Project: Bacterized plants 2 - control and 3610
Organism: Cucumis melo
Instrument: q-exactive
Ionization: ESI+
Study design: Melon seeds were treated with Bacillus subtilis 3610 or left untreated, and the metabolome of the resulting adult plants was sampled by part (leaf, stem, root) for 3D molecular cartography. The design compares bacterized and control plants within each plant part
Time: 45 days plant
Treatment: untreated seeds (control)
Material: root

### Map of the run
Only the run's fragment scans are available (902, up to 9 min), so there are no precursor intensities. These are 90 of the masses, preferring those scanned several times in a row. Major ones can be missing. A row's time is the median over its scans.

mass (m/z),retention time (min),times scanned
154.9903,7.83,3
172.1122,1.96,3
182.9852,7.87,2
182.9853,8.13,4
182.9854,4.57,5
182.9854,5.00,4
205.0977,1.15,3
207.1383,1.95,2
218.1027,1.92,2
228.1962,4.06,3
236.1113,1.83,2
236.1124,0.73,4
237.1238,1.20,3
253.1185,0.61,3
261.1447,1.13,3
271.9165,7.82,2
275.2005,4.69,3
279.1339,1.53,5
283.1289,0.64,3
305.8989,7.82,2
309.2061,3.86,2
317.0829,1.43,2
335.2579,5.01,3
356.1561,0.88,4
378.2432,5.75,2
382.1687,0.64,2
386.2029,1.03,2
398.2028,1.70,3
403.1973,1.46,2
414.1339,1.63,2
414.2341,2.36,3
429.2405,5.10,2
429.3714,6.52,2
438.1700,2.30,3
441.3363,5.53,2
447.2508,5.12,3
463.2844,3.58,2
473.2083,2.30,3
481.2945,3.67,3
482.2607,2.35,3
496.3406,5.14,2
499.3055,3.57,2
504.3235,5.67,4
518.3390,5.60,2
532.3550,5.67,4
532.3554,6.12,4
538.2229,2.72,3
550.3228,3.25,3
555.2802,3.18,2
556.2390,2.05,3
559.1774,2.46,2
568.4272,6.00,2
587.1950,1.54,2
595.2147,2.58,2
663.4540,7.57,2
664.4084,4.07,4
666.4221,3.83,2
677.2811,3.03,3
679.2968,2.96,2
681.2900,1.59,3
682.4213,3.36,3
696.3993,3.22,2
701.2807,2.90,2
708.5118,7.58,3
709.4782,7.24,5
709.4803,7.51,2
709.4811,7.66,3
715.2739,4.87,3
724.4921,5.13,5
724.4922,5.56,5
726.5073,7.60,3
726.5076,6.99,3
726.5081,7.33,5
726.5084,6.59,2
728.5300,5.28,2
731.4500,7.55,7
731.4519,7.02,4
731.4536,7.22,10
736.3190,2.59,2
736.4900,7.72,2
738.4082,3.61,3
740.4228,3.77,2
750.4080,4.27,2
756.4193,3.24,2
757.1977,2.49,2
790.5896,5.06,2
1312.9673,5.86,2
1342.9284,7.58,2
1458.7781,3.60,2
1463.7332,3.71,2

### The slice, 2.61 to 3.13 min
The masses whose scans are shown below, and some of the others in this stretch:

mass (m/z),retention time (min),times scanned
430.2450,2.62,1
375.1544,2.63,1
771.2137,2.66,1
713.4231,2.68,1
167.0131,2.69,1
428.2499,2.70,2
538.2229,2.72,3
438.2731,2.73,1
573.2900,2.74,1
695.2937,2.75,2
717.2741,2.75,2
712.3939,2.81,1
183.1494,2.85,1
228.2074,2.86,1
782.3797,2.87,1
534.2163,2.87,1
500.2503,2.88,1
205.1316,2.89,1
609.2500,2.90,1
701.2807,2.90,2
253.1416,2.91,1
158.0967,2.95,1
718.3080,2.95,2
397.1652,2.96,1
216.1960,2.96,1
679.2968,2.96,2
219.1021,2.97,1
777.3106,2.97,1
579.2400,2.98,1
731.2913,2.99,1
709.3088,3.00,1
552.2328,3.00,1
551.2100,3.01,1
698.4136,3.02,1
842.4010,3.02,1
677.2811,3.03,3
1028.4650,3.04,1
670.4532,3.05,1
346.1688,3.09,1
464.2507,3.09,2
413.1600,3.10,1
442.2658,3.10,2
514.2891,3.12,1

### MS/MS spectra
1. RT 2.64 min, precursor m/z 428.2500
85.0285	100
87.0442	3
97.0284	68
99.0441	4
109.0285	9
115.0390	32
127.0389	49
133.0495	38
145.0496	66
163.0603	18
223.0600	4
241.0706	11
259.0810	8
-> Ion C18H38NO10+, likely [M+NH4]+ of C18H34O10; structure open. (p = 1.00). Class: Fatty Acyls.
Peak formulas, by exact mass: 163.0603: C6H11O5+; 145.0496: C6H9O4+; 133.0495: C5H9O4+; 127.0389: C6H7O3+; 115.0390: C5H7O3+; 109.0285: C6H5O2+; 97.0284: C5H5O2+; 85.0285: C4H5O2+

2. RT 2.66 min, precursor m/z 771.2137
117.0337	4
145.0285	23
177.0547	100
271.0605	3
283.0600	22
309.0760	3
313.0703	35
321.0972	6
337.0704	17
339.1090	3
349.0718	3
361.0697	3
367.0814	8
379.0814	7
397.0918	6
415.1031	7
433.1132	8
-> Ion formula C37H39O18+; adduct and structure open. (p = 1.00). Class: Flavonoids.
Peak formulas, by exact mass: 433.1132: C21H21O10+; 415.1031: C21H19O9+; 397.0918: C21H17O8+; 379.0814: C21H15O7+; 367.0814: C20H15O7+; 337.0704: C19H13O6+; 321.0972: C16H17O7+; 313.0703: C17H13O6+; 283.0600: C16H11O5+; 177.0547: C10H9O3+; 145.0285: C9H5O2+; 117.0337: C8H5O+

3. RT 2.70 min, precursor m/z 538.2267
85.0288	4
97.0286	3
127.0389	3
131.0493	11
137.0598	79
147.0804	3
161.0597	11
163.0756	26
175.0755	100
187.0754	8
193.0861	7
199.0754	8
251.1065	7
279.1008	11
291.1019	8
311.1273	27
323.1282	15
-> [M+NH4]+ of C26H32O11; a weak lead is COc1cc(C2Oc3c(OC)cc(C=CCO)cc3C2COC2OC(CO)C(O)C(O)C2O)ccc1O or something close to it. (p = 0.52).
Peak formulas, by exact mass: 311.1273: C19H19O4+; 291.1019: C19H15O3+; 279.1008: C18H15O3+; 251.1065: C17H15O2+; 199.0754: C13H11O2+; 193.0861: C11H13O3+; 187.0754: C12H11O2+; 175.0755: C11H11O2+; 163.0756: C10H11O2+; 161.0597: C10H9O2+; 137.0598: C8H9O2+; 131.0493: C9H7O+

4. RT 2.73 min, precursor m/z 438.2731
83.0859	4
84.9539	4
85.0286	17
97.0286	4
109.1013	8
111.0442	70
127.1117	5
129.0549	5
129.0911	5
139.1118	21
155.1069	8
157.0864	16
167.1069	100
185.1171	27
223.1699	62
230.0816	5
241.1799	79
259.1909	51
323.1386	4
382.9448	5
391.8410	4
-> By mass alone: 157.0864 C8H13O3+, 155.1069 C9H15O2+, 129.0549 C6H9O3+, 109.1013 C8H13+, 85.0286 C4H5O2+. No confident formula. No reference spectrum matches.

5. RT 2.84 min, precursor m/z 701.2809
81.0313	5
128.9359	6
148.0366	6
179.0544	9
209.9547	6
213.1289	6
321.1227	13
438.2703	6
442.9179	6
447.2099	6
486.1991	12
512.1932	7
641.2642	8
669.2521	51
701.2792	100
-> Ion C35H42N4NaO10+, likely [M+Na]+ of C35H42N4O10; structure open. This scan alone may not settle the call. (p = 0.83).
Ranked candidates for C35H42N4O10 [M+Na]+: Hv-NCC-1, COC(=O)C1C(=O)c2c([nH]c(Cc3[nH]c(C=O)c(C)c3CCO)c2C)C1c1[nH]c(CC2NC(=O)C(C(O)CO)=C2C)c(C)c1CCC(=O)O, p=0.33; not listed, p=0.67
Peak formulas, by exact mass: 701.2792: precursor; 669.2521: C34H38N4NaO9+ (loss of CH4O); 641.2642: C35H37N4O8+; 512.1932: C27H30NO9+; 486.1991: C26H29N3NaO5+; 148.0366: C6H7NNaO2+; 81.0313: C3H6NaO+

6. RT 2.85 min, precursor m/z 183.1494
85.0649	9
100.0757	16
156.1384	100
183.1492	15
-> Ion C10H19N2O+, likely [M+H]+ of C10H18N2O; structure open. (p = 0.99).
Peak formulas, by exact mass: 183.1492: precursor; 156.1384: C9H18NO+ (loss of HCN); 100.0757: C5H10NO+ (loss of C5H9N); 85.0649: C5H9O+ (loss of C5H10N2)

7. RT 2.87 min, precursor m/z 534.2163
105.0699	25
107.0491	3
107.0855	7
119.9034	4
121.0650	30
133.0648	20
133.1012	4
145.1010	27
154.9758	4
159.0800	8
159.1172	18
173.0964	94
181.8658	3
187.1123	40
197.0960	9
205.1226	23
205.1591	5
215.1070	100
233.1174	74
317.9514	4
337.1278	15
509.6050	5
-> Ion C23H36NO13+, likely [M+NH4]+ of C23H32O13; structure open. (p = 0.98).
Peak formulas, by exact mass: 337.1278: C17H21O7+; 233.1174: C14H17O3+; 215.1070: C14H15O2+; 205.1591: C14H21O+; 205.1226: C13H17O2+; 197.0960: C14H13O+; 187.1123: C13H15O+; 173.0964: C12H13O+; 159.1172: C12H15+; 159.0800: C11H11O+; 145.1010: C11H13+; 133.0648: C9H9O+; 121.0650: C8H9O+; 107.0855: C8H11+; 105.0699: C8H9+

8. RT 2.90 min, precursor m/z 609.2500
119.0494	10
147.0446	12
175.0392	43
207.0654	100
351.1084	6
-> Ion C30H41O13+, likely [M+H]+ of C30H40O13; structure open. (p = 0.75).
Peak formulas, by exact mass: 351.1084: C17H19O8+; 207.0654: C11H11O4+; 175.0392: C10H7O3+; 147.0446: C9H7O2+; 119.0494: C8H7O+

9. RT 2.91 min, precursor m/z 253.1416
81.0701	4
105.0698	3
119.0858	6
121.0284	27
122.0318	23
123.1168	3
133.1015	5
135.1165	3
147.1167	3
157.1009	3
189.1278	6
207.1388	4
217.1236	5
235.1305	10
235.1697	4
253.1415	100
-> Ion C12H22NaO4+, likely [M+Na]+ of C12H22O4; structure open.

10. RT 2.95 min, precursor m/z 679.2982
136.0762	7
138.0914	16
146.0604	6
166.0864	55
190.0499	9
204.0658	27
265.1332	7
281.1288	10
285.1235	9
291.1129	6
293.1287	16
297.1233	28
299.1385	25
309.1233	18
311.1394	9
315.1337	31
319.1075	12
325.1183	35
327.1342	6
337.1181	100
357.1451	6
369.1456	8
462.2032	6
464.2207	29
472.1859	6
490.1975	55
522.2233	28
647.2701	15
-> Comes out with scan 5, and together they fit one molecule, C35H42N4O10, as [M+Na]+ there and [M+H]+ here. Tentatively Hv-NCC-1, COC(=O)C1C(=O)c2c([nH]c(Cc3[nH]c(C=O)c(C)c3CCO)c2C)C1c1[nH]c(CC2NC(=O)C(C(O)CO)=C2C)c(C)c1CCC(=O)O (C35H42N4O10, [M+H]+). (p = 0.55).
Ranked candidates for C35H42N4O10 [M+H]+: Hv-NCC-1, COC(=O)C1C(=O)c2c([nH]c(Cc3[nH]c(C=O)c(C)c3CCO)c2C)C1c1[nH]c(CC2NC(=O)C(C(O)CO)=C2C)c(C)c1CCC(=O)O, p=0.55; not listed, p=0.45
Peak formulas, by exact mass: 647.2701: C34H39N4O9+ (loss of CH4O); 522.2233: C28H32N3O7+; 490.1975: C27H28N3O6+; 472.1859: C27H26N3O5+; 462.2032: C26H28N3O5+; 369.1456: C20H21N2O5+; 357.1451: C19H21N2O5+; 337.1181: C19H17N2O4+; 327.1342: C18H19N2O4+; 325.1183: C18H17N2O4+; 319.1075: C19H15N2O3+; 315.1337: C17H19N2O4+; 311.1394: C18H19N2O3+; 309.1233: C18H17N2O3+; 299.1385: C17H19N2O3+; 297.1233: C17H17N2O3+; 293.1287: C18H17N2O2+; 291.1129: C18H15N2O2+; 285.1235: C16H17N2O3+; 281.1288: C17H17N2O2+; 265.1332: C17H17N2O+; 204.0658: C11H10NO3+; 190.0499: C10H8NO3+; 166.0864: C9H12NO2+; 146.0604: C9H8NO+; 138.0914: C8H12NO+; 136.0762: C8H10NO+

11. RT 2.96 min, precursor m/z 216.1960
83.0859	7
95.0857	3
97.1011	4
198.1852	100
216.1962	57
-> Ion C12H26NO2+, likely [M+H]+ of C12H25NO2; structure open. (p = 0.96).
Ranked candidates for C12H25NO2 [M+H]+: 12-Aminododecanoic acid, NCCCCCCCCCCCC(=O)O, p=0.12; not listed, p=0.88
Peak formulas, by exact mass: 216.1962: precursor; 198.1852: C12H24NO+ (loss of H2O); 83.0859: C6H11+

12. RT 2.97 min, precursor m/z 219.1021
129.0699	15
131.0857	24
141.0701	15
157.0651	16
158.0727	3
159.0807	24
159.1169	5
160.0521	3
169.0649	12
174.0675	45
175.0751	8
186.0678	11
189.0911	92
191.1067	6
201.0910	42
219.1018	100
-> Ion formula C13H15O3+; adduct and structure open. (p = 1.00).
Peak formulas, by exact mass: 219.1018: precursor; 201.0910: C13H13O2+ (loss of H2O); 191.1067: C12H15O2+ (loss of CO); 189.0911: C12H13O2+ (loss of CH2O); 186.0678: C12H10O2+•; 175.0751: C11H11O2+ (loss of C2H4O); 174.0675: C11H10O2+•; 169.0649: C12H9O+; 159.0807: C11H11O+ (loss of C2H4O2); 157.0651: C11H9O+ (loss of C2H6O2); 141.0701: C11H9+ (loss of C2H6O3); 131.0857: C10H11+ (loss of C3H4O3); 129.0699: C10H9+ (loss of C3H6O3)

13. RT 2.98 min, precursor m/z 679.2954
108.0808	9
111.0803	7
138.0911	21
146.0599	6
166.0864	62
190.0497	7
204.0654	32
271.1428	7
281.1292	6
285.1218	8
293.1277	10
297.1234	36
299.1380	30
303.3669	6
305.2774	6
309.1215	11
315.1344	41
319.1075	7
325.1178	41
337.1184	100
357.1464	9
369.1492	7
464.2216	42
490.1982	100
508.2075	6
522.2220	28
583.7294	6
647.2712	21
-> Elutes with scan 5, and the two masses fit one molecule, C35H42N4O10, as [M+Na]+ there and [M+H]+ here. Tentatively Hv-NCC-1, COC(=O)C1C(=O)c2c([nH]c(Cc3[nH]c(C=O)c(C)c3CCO)c2C)C1c1[nH]c(CC2NC(=O)C(C(O)CO)=C2C)c(C)c1CCC(=O)O (C35H42N4O10, [M+H]+). (p = 0.57).
Ranked candidates for C35H42N4O10 [M+H]+: Hv-NCC-1, COC(=O)C1C(=O)c2c([nH]c(Cc3[nH]c(C=O)c(C)c3CCO)c2C)C1c1[nH]c(CC2NC(=O)C(C(O)CO)=C2C)c(C)c1CCC(=O)O, p=0.57; not listed, p=0.43
Peak formulas, by exact mass: 647.2712: C34H39N4O9+ (loss of CH4O); 522.2220: C28H32N3O7+; 508.2075: C27H30N3O7+; 490.1982: C27H28N3O6+; 357.1464: C19H21N2O5+; 337.1184: C19H17N2O4+; 325.1178: C18H17N2O4+; 319.1075: C19H15N2O3+; 315.1344: C17H19N2O4+; 309.1215: C15H19NO6+•; 299.1380: C17H19N2O3+; 297.1234: C17H17N2O3+; 293.1277: C18H17N2O2+; 285.1218: C16H17N2O3+; 281.1292: C17H17N2O2+; 271.1428: C16H19N2O2+; 204.0654: C11H10NO3+; 190.0497: C10H8NO3+; 166.0864: C9H12NO2+; 146.0599: C9H8NO+; 138.0911: C8H12NO+; 111.0803: C7H11O+; 108.0808: C7H10N+

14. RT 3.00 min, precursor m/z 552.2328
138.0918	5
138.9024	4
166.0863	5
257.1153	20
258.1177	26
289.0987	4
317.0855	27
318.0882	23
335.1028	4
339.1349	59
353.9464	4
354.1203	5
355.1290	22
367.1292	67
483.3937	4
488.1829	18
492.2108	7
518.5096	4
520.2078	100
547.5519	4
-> Ion C29H34N3O8+, likely [M+H]+ of C29H33N3O8; structure open. This scan alone may not settle the call. (p = 0.80).
Peak formulas, by exact mass: 520.2078: C28H30N3O7+ (loss of CH4O); 492.2108: C27H30N3O6+ (loss of C2H4O2); 488.1829: C27H26N3O6+; 367.1292: C20H19N2O5+; 355.1290: C19H19N2O5+; 354.1203: C16H20NO8+; 339.1349: C19H19N2O4+; 335.1028: C19H15N2O4+; 318.0882: C18H12N3O3+; 317.0855: C11H15N3O8+•; 289.0987: C18H13N2O2+; 258.1177: C8H20NO8+; 257.1153: C14H15N3O2+•; 166.0863: C9H12NO2+; 138.0918: C8H12NO+

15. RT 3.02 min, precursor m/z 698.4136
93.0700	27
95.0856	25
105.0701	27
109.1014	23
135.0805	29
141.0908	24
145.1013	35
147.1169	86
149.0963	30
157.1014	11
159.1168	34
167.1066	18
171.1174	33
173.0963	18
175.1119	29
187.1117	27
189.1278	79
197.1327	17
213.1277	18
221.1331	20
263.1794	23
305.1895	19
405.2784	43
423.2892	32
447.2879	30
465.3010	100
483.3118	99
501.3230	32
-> Ion formula C36H60NO12+; adduct and structure open. (p = 0.99).
Peak formulas, by exact mass: 501.3230: C30H45O6+; 305.1895: C22H25O+; 263.1794: C20H23+; 221.1331: C17H17+; 213.1277: C15H17O+; 197.1327: C15H17+; 189.1278: C13H17O+; 187.1117: C13H15O+; 175.1119: C12H15O+; 173.0963: C12H13O+; 171.1174: C13H15+; 167.1066: C10H15O2+; 159.1168: C12H15+; 157.1014: C12H13+; 149.0963: C10H13O+; 147.1169: C11H15+; 145.1013: C11H13+; 141.0908: C8H13O2+; 135.0805: C9H11O+; 109.1014: C8H13+; 105.0701: C8H9+; 95.0856: C7H11+; 93.0700: C7H9+

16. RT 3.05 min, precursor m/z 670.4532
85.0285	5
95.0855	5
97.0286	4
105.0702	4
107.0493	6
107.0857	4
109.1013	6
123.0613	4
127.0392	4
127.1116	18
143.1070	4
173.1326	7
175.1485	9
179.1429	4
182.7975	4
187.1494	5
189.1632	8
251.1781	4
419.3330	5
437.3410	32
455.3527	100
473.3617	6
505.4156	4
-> Ion C36H64NO10+, likely [M+NH4]+ of C36H60O10; structure open. Some main peaks are unassigned, so the spectrum may be mixed.

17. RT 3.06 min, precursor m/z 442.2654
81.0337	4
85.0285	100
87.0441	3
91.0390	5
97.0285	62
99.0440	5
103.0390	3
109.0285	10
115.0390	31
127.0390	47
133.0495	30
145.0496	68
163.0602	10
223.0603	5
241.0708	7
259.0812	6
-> 2-octoxy-6-[[(2S,3R,4S,5R)-3,4,5-trihydroxyoxan-2-yl]oxymethyl]oxane-3,4,5-triol, C19H36O10, [M+NH4]+, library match (level 2). SMILES CCCCCCCCOC1OC(COC2OCC(O)C(O)C2O)C(O)C(O)C1O Isomers are not excluded.
Peak formulas, by exact mass: 241.0708: C11H13O6+; 223.0603: C11H11O5+; 163.0602: C6H11O5+; 145.0496: C6H9O4+; 133.0495: C5H9O4+; 127.0390: C6H7O3+; 115.0390: C5H7O3+; 109.0285: C6H5O2+; 103.0390: C4H7O3+; 99.0440: C5H7O2+; 97.0285: C5H5O2+; 91.0390: C3H7O3+; 87.0441: C4H7O2+; 85.0285: C4H5O2+

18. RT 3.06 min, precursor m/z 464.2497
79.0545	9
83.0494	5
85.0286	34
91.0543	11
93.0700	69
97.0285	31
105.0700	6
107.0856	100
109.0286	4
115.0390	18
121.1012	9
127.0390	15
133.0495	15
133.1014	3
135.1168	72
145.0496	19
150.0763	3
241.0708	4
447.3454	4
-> Level 3: C21H34O10 | [M+NH4]+ | CC1(C)C2CC=C(COC3OC(COC4OCC(O)(CO)C4O)C(O)C(O)C3O)C1C2 or isomer Ambiguous: [(1S,5R)-6,6-Dimethylbicyclo[3.1.1]hept-2-en-2-yl]methyl 6-O-alpha-L-arabinopyranosyl-beta-D-glucopyranoside (CC1(C)C2CC=C(COC3OC(COC4OCC(O)C(O)C4O)C(O)C(O)C3O)C1C2) fits too.
Peak formulas, by exact mass: 241.0708: C11H13O6+; 150.0763: C5H12NO4+; 145.0496: C6H9O4+; 135.1168: C10H15+; 133.0495: C5H9O4+; 127.0390: C6H7O3+; 115.0390: C5H7O3+; 109.0286: C6H5O2+; 107.0856: C8H11+; 105.0700: C8H9+; 97.0285: C5H5O2+; 93.0700: C7H9+; 91.0543: C7H7+; 85.0286: C4H5O2+; 79.0545: C6H7+

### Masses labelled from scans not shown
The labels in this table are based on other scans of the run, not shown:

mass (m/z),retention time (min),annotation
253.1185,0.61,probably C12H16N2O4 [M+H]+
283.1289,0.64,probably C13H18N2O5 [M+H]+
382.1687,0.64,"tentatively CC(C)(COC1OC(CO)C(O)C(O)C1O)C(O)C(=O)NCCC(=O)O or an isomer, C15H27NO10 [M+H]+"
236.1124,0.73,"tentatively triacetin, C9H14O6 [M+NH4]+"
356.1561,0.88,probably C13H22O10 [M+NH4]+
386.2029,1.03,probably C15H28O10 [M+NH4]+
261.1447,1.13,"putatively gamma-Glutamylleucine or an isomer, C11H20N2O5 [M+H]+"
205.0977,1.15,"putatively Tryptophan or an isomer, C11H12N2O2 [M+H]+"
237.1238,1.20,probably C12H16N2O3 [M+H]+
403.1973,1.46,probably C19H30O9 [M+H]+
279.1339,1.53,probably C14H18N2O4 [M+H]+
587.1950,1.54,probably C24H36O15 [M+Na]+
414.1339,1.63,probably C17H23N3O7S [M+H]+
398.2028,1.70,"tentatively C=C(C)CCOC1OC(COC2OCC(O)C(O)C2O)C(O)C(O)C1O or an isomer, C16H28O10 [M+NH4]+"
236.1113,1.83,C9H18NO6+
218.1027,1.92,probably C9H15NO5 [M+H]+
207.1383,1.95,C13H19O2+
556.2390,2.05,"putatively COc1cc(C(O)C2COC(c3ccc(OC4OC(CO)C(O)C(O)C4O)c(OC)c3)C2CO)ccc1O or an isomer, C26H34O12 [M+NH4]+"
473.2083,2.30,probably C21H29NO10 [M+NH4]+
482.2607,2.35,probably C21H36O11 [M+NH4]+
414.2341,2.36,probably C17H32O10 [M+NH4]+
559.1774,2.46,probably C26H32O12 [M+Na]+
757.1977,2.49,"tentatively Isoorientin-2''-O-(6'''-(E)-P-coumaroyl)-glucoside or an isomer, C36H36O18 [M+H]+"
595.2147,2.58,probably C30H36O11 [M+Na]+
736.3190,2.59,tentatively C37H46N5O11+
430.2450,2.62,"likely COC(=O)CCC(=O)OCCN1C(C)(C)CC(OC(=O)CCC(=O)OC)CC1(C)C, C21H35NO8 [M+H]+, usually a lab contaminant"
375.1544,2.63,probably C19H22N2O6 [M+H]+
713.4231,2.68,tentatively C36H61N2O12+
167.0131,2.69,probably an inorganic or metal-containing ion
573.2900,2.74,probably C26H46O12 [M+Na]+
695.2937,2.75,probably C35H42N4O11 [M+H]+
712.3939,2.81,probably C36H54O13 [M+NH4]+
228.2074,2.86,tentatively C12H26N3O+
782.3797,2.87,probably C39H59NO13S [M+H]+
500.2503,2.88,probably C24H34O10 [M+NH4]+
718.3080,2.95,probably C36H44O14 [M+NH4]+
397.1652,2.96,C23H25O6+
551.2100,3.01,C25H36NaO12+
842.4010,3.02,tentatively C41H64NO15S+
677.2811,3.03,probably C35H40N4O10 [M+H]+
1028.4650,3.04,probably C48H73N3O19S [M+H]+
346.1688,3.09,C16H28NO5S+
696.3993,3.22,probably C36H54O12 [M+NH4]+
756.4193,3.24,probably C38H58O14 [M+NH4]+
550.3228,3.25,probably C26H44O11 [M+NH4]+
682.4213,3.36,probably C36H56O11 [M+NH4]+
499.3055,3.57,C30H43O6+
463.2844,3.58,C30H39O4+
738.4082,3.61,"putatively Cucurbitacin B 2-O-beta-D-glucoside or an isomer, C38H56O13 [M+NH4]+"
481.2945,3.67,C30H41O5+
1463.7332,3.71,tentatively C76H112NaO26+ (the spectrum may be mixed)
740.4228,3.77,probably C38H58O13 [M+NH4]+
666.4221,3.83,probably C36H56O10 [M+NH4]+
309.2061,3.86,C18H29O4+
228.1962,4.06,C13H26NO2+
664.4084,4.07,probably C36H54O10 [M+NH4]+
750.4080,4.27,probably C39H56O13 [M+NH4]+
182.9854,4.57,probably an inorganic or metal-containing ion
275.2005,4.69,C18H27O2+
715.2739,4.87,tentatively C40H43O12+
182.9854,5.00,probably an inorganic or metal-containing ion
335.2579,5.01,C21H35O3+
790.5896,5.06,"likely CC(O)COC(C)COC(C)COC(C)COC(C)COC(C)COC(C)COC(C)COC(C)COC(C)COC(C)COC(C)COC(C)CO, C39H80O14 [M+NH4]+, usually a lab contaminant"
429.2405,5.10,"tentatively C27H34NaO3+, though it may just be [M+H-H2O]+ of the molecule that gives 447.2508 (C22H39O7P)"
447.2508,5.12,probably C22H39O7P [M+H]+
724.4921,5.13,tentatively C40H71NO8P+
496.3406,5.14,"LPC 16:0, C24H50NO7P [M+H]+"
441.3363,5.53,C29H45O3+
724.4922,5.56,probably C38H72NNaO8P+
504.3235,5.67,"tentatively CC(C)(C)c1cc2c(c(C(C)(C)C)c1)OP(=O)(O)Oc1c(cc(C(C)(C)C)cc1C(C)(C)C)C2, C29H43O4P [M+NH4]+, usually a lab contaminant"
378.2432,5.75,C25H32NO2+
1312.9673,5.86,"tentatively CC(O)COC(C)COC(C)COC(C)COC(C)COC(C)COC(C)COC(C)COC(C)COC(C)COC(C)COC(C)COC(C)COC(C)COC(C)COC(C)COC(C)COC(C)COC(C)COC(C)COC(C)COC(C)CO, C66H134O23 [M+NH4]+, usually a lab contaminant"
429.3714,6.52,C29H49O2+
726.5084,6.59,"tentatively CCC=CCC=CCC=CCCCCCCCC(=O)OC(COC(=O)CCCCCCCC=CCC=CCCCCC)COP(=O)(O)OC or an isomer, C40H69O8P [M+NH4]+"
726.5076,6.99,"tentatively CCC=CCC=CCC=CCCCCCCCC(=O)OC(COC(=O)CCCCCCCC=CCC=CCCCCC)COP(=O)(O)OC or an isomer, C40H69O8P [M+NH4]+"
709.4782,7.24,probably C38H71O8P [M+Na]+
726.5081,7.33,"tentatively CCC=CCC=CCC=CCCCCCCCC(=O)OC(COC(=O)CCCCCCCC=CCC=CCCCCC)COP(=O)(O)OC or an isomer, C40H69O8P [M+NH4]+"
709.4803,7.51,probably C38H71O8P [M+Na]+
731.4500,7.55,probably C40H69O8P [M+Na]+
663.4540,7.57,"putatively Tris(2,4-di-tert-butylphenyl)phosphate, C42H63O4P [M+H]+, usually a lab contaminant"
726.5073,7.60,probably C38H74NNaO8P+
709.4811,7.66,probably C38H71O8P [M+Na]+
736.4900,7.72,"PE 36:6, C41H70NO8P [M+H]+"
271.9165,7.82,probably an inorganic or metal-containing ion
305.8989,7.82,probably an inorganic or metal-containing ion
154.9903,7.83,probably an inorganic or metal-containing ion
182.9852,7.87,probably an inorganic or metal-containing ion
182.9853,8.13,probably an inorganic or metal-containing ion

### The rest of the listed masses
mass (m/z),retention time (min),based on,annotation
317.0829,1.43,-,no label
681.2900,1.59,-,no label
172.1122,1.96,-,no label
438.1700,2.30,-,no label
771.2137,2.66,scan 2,C37H39O18+
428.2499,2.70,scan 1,probably C18H34O10 [M+NH4]+
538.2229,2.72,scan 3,"tentatively COc1cc(C2Oc3c(OC)cc(C=CCO)cc3C2COC2OC(CO)C(O)C(O)C2O)ccc1O or an isomer, C26H32O11 [M+NH4]+"
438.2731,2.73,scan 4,no label
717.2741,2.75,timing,probably [M+Na]+ of the molecule that gives 695.2937 (C35H42N4O11)
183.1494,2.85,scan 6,probably C10H18N2O [M+H]+
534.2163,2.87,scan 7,probably C23H32O13 [M+NH4]+
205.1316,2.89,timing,probably [M+Na]+ of the molecule that gives 183.1494 (C10H18N2O)
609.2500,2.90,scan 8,probably C30H40O13 [M+H]+
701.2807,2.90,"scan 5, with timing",probably [M+Na]+ of the molecule that gives 679.2968 (tentatively Hv-NCC-1)
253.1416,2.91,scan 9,probably C12H22O4 [M+Na]+
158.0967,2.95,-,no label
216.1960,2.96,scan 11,probably C12H25NO2 [M+H]+
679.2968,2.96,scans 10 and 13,"tentatively Hv-NCC-1, C35H42N4O10 [M+H]+"
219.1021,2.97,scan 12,C13H15O3+
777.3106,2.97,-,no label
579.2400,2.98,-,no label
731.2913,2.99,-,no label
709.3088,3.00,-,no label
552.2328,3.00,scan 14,probably C29H33N3O8 [M+H]+
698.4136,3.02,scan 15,C36H60NO12+
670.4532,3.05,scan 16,probably C36H60O10 [M+NH4]+ (the spectrum may be mixed)
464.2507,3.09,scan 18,"tentatively CC1(C)C2CC=C(COC3OC(COC4OCC(O)(CO)C4O)C(O)C(O)C3O)C1C2 or an isomer, C21H34O10 [M+NH4]+"
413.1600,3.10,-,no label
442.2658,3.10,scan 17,"putatively 2-octoxy-6-[[(2S,3R,4S,5R)-3,4,5-trihydroxyoxan-2-yl]oxymethyl]oxane-3,4,5-triol or an isomer, C19H36O10 [M+NH4]+"
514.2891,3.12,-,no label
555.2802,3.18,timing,probably [M+Na]+ of the molecule that gives 550.3228 (C26H44O11)
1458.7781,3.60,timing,probably [2M+NH4]+ of the molecule that gives 738.4082 (putatively Cucurbitacin B 2-O-beta-D-glucoside or an isomer)
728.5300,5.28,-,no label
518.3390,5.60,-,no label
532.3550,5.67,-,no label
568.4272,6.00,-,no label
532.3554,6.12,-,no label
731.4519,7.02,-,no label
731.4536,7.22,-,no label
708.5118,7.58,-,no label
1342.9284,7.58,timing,"probably [2M+NH4]+ of the molecule that gives 663.4540 (putatively Tris(2,4-di-tert-butylphenyl)phosphate), usually a lab contaminant"

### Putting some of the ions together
- At 2.75 min, 2 masses probably come from one molecule, C35H42N4O11: 695.2937 [M+H]+ and 717.2741 [M+Na]+.
- At 2.85 min, 2 masses probably come from one molecule, C10H18N2O: 183.1494 [M+H]+ and 205.1316 [M+Na]+.
- At 2.96 min, 2 masses probably come from one molecule, tentatively Hv-NCC-1 (C35H42N4O10): 679.2968 [M+H]+ and 701.2807 [M+Na]+.
- At 3.25 min, 2 masses probably come from one molecule, C26H44O11: 550.3228 [M+NH4]+ and 555.2802 [M+Na]+.
- At 3.61 min, 2 masses probably come from one molecule, putatively Cucurbitacin B 2-O-beta-D-glucoside or an isomer (C38H56O13): 738.4082 [M+NH4]+ and 1458.7781 [2M+NH4]+.
- At 7.57 min, 2 masses probably come from one molecule, putatively Tris(2,4-di-tert-butylphenyl)phosphate (C42H63O4P), usually a lab contaminant: 663.4540 [M+H]+ and 1342.9284 [2M+NH4]+.